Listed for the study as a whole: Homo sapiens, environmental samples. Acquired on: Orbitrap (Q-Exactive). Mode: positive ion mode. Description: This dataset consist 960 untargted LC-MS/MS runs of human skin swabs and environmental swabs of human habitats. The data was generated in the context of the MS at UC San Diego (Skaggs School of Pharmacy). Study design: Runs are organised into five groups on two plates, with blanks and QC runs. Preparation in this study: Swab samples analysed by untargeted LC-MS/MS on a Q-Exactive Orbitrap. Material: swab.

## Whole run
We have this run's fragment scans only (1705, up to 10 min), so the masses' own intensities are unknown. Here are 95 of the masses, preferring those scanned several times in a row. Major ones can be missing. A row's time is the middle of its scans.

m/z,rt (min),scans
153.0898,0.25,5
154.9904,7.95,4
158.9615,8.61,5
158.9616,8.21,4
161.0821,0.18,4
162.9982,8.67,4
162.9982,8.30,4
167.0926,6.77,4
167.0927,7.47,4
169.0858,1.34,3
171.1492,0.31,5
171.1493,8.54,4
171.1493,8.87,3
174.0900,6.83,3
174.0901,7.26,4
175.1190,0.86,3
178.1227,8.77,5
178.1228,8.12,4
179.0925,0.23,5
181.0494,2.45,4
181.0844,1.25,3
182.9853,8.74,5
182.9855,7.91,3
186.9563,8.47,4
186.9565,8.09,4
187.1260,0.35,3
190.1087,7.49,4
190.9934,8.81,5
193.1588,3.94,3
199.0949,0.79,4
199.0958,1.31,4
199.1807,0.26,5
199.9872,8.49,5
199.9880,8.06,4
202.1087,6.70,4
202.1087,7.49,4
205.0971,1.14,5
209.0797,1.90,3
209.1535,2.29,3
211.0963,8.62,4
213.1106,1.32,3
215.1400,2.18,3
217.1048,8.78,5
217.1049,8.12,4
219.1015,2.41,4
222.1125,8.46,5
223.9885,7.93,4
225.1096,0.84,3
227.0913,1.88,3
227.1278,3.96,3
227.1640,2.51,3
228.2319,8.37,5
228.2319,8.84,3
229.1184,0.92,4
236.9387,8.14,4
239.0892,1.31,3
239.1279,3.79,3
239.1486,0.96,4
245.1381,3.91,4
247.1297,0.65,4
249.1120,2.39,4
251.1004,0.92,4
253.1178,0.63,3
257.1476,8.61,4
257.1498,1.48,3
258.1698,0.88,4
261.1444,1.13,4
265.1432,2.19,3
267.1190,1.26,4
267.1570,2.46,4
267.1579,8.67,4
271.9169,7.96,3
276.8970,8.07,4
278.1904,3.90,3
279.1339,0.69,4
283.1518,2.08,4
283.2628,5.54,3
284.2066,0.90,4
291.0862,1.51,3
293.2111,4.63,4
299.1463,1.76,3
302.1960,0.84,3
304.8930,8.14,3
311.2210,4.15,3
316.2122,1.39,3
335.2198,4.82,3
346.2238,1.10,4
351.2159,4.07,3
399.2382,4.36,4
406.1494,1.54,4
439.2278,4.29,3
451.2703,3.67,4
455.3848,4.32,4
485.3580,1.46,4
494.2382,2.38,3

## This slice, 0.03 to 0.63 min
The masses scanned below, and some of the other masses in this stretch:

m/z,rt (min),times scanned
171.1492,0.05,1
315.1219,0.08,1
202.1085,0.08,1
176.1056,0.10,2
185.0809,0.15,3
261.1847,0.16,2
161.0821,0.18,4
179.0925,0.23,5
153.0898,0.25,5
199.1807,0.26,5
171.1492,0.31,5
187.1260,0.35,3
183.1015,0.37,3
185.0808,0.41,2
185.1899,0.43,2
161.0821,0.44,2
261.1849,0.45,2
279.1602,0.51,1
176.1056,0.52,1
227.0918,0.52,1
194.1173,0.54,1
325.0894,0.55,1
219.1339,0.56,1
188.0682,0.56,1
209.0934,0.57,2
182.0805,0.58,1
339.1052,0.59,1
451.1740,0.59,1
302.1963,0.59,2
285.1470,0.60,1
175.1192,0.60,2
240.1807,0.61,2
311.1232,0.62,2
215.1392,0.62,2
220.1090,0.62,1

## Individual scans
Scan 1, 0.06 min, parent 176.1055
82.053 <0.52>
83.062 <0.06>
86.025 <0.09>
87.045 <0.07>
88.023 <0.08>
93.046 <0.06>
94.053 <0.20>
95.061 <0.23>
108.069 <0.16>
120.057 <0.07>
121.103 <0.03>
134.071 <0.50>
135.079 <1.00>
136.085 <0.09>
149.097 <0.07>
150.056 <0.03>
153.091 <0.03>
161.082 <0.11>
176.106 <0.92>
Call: By mass alone: 134.071 C7H8N3+.

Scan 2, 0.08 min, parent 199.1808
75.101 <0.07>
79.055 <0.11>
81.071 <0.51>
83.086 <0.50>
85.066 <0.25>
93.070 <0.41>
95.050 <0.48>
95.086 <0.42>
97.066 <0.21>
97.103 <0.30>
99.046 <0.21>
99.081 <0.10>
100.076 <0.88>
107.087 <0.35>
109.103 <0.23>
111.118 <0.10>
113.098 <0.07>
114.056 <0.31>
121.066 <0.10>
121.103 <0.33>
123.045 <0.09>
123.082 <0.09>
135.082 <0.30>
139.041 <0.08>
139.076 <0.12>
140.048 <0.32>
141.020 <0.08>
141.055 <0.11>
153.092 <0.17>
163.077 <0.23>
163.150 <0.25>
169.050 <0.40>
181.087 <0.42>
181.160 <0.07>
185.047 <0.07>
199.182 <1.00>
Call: Tentative composition C11H23N2O+. This ion alone may not settle the call.

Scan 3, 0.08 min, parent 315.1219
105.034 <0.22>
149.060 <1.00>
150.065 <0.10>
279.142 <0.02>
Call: [M+H]+ of C18H18O5; probably Diethylene glycol dibenzoate, O=C(OCCOCCOC(=O)c1ccccc1)c1ccccc1 or a near isomer.
Possible structures for C18H18O5 [M+H]+ (probability):
- Diethylene glycol dibenzoate, O=C(OCCOCCOC(=O)c1ccccc1)c1ccccc1 (0.42)
- not listed (0.58)
Peak formulas, by exact mass:
- 105.034 = C7H5O+
- 149.060 = C9H9O2+

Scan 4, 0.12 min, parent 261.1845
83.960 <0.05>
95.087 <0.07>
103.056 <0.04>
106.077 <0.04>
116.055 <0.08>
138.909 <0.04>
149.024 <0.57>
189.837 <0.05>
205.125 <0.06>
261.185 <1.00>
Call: Tentative composition C17H25O2+. This scan alone may not settle the call.

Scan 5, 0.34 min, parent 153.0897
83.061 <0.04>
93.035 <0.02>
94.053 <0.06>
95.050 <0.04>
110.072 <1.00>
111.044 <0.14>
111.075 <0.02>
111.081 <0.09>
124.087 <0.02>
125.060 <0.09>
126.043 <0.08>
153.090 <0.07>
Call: C9H13O2+; most likely C9H12O2 as [M+H]+. No structure assigned.

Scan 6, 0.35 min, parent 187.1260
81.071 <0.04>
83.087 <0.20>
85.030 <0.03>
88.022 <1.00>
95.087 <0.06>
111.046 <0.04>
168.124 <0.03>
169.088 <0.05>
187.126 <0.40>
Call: Likely 3-cyclohexyl-1,1-dimethylthiourea, CN(C)C(=S)NC1CCCCC1 (C9H18N2S, [M+H]+). This scan alone may not settle the call.
Possible structures for C9H18N2S [M+H]+ (probability):
- 3-cyclohexyl-1,1-dimethylthiourea, CN(C)C(=S)NC1CCCCC1 (0.71)
- not listed (0.29)
Peak formulas, by exact mass:
- 88.022 = C3H6NS+ loss of C6H13N
- 187.126 = C9H19N2S+ precursor

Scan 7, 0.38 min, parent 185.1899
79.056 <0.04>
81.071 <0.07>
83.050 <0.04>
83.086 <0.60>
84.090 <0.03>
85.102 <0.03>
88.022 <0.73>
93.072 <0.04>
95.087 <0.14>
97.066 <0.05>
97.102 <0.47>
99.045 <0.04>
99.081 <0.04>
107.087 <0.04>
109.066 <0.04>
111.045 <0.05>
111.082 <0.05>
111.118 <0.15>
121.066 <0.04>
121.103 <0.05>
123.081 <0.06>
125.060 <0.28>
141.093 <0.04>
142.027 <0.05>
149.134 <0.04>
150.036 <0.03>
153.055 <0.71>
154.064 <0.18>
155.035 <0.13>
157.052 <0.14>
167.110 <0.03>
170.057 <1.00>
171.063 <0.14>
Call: C12H25O+; most likely C12H24O as [M+H]+. No structure assigned. Some main peaks are unassigned, so the spectrum may be mixed.

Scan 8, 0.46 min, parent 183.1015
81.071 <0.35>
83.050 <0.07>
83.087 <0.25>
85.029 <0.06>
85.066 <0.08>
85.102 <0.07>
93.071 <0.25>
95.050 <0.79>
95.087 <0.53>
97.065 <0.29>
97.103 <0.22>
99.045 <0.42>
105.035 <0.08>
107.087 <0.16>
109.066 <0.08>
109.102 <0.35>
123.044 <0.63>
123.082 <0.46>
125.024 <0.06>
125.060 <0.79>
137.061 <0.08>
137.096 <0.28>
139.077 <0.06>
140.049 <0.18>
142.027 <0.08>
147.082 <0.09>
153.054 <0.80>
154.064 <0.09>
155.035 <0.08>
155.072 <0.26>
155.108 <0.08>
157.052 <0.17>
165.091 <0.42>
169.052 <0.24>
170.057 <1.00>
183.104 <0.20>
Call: C10H15O3+; most likely C10H14O3 as [M+H]+. No structure assigned.
Peak formulas, by exact mass:
- 81.071 = C6H9+
- 83.050 = C5H7O+
- 85.029 = C4H5O2+ loss of C6H10O
- 85.066 = C5H9O+ loss of C5H6O2
- 85.102 = C6H13+ loss of C4H2O3
- 95.050 = C6H7O+ loss of C4H8O2
- 97.065 = C6H9O+ loss of C4H6O2
- 99.045 = C5H7O2+ loss of C5H8O
- 109.066 = C7H9O+ loss of C3H6O2
- 109.102 = C8H13+ loss of C2H2O3
- 123.044 = C7H7O2+ loss of C3H8O
- 125.024 = C6H5O3+ loss of C4H10
- 125.060 = C7H9O2+ loss of C3H6O
- 137.096 = C9H13O+ loss of CH2O2
- 153.054 = C8H9O3+ loss of C2H6
- 165.091 = C10H13O2+ loss of H2O
- 183.104 = C10H15O3+ precursor

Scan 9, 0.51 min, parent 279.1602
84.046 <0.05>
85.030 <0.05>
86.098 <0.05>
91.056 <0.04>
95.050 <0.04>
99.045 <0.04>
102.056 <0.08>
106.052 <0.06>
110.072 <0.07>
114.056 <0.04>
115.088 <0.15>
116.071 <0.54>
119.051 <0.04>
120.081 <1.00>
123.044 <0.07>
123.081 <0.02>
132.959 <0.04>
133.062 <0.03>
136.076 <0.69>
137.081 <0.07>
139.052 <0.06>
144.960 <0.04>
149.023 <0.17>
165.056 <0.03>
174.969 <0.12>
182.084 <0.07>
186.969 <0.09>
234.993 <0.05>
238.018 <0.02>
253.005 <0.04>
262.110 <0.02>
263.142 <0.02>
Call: By mass alone: 123.044 C7H7O2+, 120.081 C8H10N+, 116.071 C5H10NO2+, 110.072 C5H8N3+, 102.056 C4H8NO2+. Commonly read as 120.081 (phenylalanine immonium), though other structures fit.

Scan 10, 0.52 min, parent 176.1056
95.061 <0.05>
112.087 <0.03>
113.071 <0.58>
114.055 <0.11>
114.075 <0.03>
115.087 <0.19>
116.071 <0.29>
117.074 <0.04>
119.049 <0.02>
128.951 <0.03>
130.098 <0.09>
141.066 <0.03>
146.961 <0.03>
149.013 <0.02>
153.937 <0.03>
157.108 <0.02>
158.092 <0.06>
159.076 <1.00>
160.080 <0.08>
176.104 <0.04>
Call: No annotation.

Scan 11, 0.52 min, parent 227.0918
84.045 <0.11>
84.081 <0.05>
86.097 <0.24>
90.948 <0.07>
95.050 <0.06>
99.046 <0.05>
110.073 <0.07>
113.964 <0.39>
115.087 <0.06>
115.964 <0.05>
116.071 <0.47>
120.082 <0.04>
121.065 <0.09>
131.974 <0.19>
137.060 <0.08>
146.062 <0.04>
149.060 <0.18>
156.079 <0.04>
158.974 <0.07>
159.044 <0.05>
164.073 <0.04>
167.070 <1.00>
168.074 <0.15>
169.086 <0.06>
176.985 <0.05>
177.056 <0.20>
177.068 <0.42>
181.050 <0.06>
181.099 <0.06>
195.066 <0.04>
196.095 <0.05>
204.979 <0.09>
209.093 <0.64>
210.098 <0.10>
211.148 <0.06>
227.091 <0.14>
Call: Losses from the precursor: C2H4O2 to 167.070. By mass alone: 121.065 C8H9O+, 116.071 C5H10NO2+, 115.087 C5H11N2O+, 95.050 C6H7O+, 84.081 C5H10N+, 84.045 C4H6NO+.

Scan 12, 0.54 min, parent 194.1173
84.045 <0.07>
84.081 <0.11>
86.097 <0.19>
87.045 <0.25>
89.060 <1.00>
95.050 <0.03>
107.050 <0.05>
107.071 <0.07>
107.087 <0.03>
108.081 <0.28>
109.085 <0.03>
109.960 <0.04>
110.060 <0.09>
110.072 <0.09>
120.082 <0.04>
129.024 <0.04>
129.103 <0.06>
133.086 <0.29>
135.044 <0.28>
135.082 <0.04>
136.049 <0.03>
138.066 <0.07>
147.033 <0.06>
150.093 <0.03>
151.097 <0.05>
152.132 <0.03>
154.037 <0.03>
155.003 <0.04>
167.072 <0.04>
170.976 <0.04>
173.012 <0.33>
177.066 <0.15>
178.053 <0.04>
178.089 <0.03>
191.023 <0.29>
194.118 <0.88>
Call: C11H16NO2+; most likely C11H15NO2 as [M+H]+. No structure assigned.
Peak formulas, by exact mass:
- 84.045 = C4H6NO+
- 84.081 = C5H10N+
- 86.097 = C5H12N+
- 87.045 = C4H7O2+
- 107.050 = C7H7O+ loss of C4H9NO
- 108.081 = C7H10N+ loss of C4H6O2
- 110.060 = C6H8NO+ loss of C5H8O
- 135.044 = C8H7O2+ loss of C3H9N
- 194.118 = C11H16NO2+ precursor

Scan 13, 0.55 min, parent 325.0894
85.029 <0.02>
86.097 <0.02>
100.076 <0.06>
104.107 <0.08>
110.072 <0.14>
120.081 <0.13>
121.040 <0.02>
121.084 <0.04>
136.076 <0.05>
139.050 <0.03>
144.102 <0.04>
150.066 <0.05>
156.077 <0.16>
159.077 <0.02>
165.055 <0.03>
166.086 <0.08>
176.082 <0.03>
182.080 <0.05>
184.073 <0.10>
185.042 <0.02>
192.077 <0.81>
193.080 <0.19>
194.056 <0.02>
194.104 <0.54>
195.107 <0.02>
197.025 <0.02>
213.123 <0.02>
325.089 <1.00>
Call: By mass alone: 156.077 C6H10N3O2+, 144.102 C7H14NO2+, 136.076 C8H10NO+, 120.081 C8H10N+, 110.072 C5H8N3+, 104.107 C5H14NO+, 100.076 C5H10NO+. Commonly read as 120.081 (phenylalanine immonium), 110.072 (histidine immonium), though other structures fit.

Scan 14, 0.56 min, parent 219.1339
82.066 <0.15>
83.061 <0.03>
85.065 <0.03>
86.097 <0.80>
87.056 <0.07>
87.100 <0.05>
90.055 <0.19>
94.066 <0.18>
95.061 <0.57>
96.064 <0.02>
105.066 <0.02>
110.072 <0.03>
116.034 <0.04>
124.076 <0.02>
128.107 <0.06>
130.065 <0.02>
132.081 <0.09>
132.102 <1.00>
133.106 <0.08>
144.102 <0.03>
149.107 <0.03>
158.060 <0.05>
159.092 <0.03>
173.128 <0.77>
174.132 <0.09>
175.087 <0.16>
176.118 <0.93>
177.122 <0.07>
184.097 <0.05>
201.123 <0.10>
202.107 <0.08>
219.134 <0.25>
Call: Ion formula C9H19N2O4+; adduct and structure open.
Peak formulas, by exact mass:
- 82.066 = C5H8N+
- 86.097 = C5H12N+
- 87.056 = C3H7N2O+
- 90.055 = C3H8NO2+
- 94.066 = C6H8N+
- 95.061 = C5H7N2+
- 128.107 = C7H14NO+ loss of C2H5NO3
- 132.102 = C6H14NO2+ loss of C3H5NO2
- 173.128 = C8H17N2O2+ loss of CH2O2
- 184.097 = C9H14NO3+ loss of H2O + NH3
- 201.123 = C9H17N2O3+ loss of H2O
- 202.107 = C9H16NO4+ loss of NH3
- 219.134 = C9H19N2O4+ precursor

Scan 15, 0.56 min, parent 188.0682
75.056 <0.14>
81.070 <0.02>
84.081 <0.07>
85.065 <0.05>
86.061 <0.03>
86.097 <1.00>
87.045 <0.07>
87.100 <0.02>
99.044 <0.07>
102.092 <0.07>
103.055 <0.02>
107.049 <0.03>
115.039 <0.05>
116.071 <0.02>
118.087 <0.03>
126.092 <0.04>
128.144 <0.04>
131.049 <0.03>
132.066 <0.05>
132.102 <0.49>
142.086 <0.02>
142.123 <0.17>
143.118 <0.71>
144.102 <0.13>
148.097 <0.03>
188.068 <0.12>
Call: Ion formula C9H11NNaO2+; adduct and structure open. This ion alone may not settle the call. Some main peaks are unassigned, so the spectrum may be mixed.

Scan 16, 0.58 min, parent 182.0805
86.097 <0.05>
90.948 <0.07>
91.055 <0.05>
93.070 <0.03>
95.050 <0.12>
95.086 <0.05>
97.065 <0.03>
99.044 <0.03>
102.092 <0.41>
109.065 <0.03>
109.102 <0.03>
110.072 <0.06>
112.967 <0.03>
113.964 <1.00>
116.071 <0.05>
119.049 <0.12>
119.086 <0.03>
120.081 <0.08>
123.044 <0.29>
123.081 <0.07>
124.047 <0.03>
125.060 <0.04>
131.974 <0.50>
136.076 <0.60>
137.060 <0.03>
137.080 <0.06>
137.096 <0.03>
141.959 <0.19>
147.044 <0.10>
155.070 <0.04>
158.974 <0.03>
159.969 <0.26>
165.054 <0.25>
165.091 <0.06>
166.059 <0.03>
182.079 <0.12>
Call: Ion formula C9H12NO3+; adduct and structure open. This scan alone may not settle the call. Some main peaks are unassigned, so the spectrum may be mixed.

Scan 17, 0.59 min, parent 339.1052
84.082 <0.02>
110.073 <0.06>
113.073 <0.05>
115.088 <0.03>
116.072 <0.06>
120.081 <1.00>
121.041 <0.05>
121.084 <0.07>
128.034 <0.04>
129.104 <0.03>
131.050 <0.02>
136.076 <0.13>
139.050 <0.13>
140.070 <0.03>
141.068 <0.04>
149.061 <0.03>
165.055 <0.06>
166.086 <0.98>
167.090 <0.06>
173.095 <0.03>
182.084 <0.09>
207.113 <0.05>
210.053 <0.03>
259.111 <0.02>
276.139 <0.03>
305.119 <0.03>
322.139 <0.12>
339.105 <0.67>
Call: By mass alone: 139.050 C6H7N2O2+, 136.076 C8H10NO+, 120.081 C8H10N+. Commonly read as 120.081 (phenylalanine immonium), though other structures fit.

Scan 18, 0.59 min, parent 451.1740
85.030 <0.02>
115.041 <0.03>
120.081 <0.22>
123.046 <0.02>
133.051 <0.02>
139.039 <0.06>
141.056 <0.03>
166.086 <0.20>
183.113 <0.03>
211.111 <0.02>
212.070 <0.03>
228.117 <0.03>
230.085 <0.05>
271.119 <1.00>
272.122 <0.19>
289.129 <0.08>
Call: By mass alone: 139.039 C7H7O3+, 120.081 C8H10N+. Commonly read as 120.081 (phenylalanine immonium), though other structures fit.

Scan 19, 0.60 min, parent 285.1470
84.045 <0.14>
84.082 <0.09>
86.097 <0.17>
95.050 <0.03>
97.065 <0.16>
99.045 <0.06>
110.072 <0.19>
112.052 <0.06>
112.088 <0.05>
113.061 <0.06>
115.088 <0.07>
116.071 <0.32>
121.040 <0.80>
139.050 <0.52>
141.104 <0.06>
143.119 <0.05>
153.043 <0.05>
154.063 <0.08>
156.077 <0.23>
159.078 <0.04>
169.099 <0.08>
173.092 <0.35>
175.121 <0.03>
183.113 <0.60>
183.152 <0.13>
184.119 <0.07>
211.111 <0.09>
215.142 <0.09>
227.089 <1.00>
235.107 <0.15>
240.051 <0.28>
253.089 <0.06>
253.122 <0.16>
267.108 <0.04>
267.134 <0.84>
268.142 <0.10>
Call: Losses from the precursor: CH4O to 253.122. By mass alone: 110.072 C5H8N3+, 97.065 C6H9O+, 86.097 C5H12N+, 84.045 C4H6NO+. Commonly read as 110.072 (histidine immonium), 86.097 (leucine or isoleucine immonium), though other structures fit.

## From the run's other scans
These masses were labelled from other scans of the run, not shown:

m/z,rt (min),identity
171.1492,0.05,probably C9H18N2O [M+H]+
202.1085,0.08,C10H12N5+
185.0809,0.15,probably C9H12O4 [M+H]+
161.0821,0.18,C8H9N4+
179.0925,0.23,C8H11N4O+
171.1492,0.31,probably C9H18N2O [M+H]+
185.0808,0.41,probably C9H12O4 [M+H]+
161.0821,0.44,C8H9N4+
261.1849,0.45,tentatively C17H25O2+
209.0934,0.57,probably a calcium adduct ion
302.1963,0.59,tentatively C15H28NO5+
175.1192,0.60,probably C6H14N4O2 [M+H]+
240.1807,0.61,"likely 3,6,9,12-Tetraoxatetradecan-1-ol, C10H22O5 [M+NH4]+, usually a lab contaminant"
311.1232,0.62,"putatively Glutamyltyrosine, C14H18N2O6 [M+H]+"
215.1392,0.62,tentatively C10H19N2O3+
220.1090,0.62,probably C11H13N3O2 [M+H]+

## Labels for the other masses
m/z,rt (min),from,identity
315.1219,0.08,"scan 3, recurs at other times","likely Diethylene glycol dibenzoate or an isomer, C18H18O5 [M+H]+, usually a lab contaminant (perhaps background, or a peak's tail)"
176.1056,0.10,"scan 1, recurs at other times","not assigned (perhaps background, or a peak's tail)"
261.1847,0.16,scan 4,tentatively C17H25O2+
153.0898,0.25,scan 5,probably C9H12O2 [M+H]+
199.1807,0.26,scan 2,tentatively C11H23N2O+
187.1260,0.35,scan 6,"likely 3-cyclohexyl-1,1-dimethylthiourea, C9H18N2S [M+H]+"
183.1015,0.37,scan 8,probably C10H14O3 [M+H]+
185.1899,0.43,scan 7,probably C12H24O [M+H]+ (the spectrum may be mixed)
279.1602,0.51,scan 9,not assigned
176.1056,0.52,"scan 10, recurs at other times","not assigned (perhaps background, or a peak's tail)"
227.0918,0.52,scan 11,not assigned
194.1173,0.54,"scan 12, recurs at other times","probably C11H15NO2 [M+H]+ (perhaps background, or a peak's tail)"
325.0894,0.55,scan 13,not assigned
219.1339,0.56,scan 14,C9H19N2O4+
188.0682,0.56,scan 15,probably C9H11NNaO2+ (the spectrum may be mixed)
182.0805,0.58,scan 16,probably C9H12NO3+ (the spectrum may be mixed)
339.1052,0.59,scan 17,not assigned
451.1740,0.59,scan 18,not assigned
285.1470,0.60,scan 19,not assigned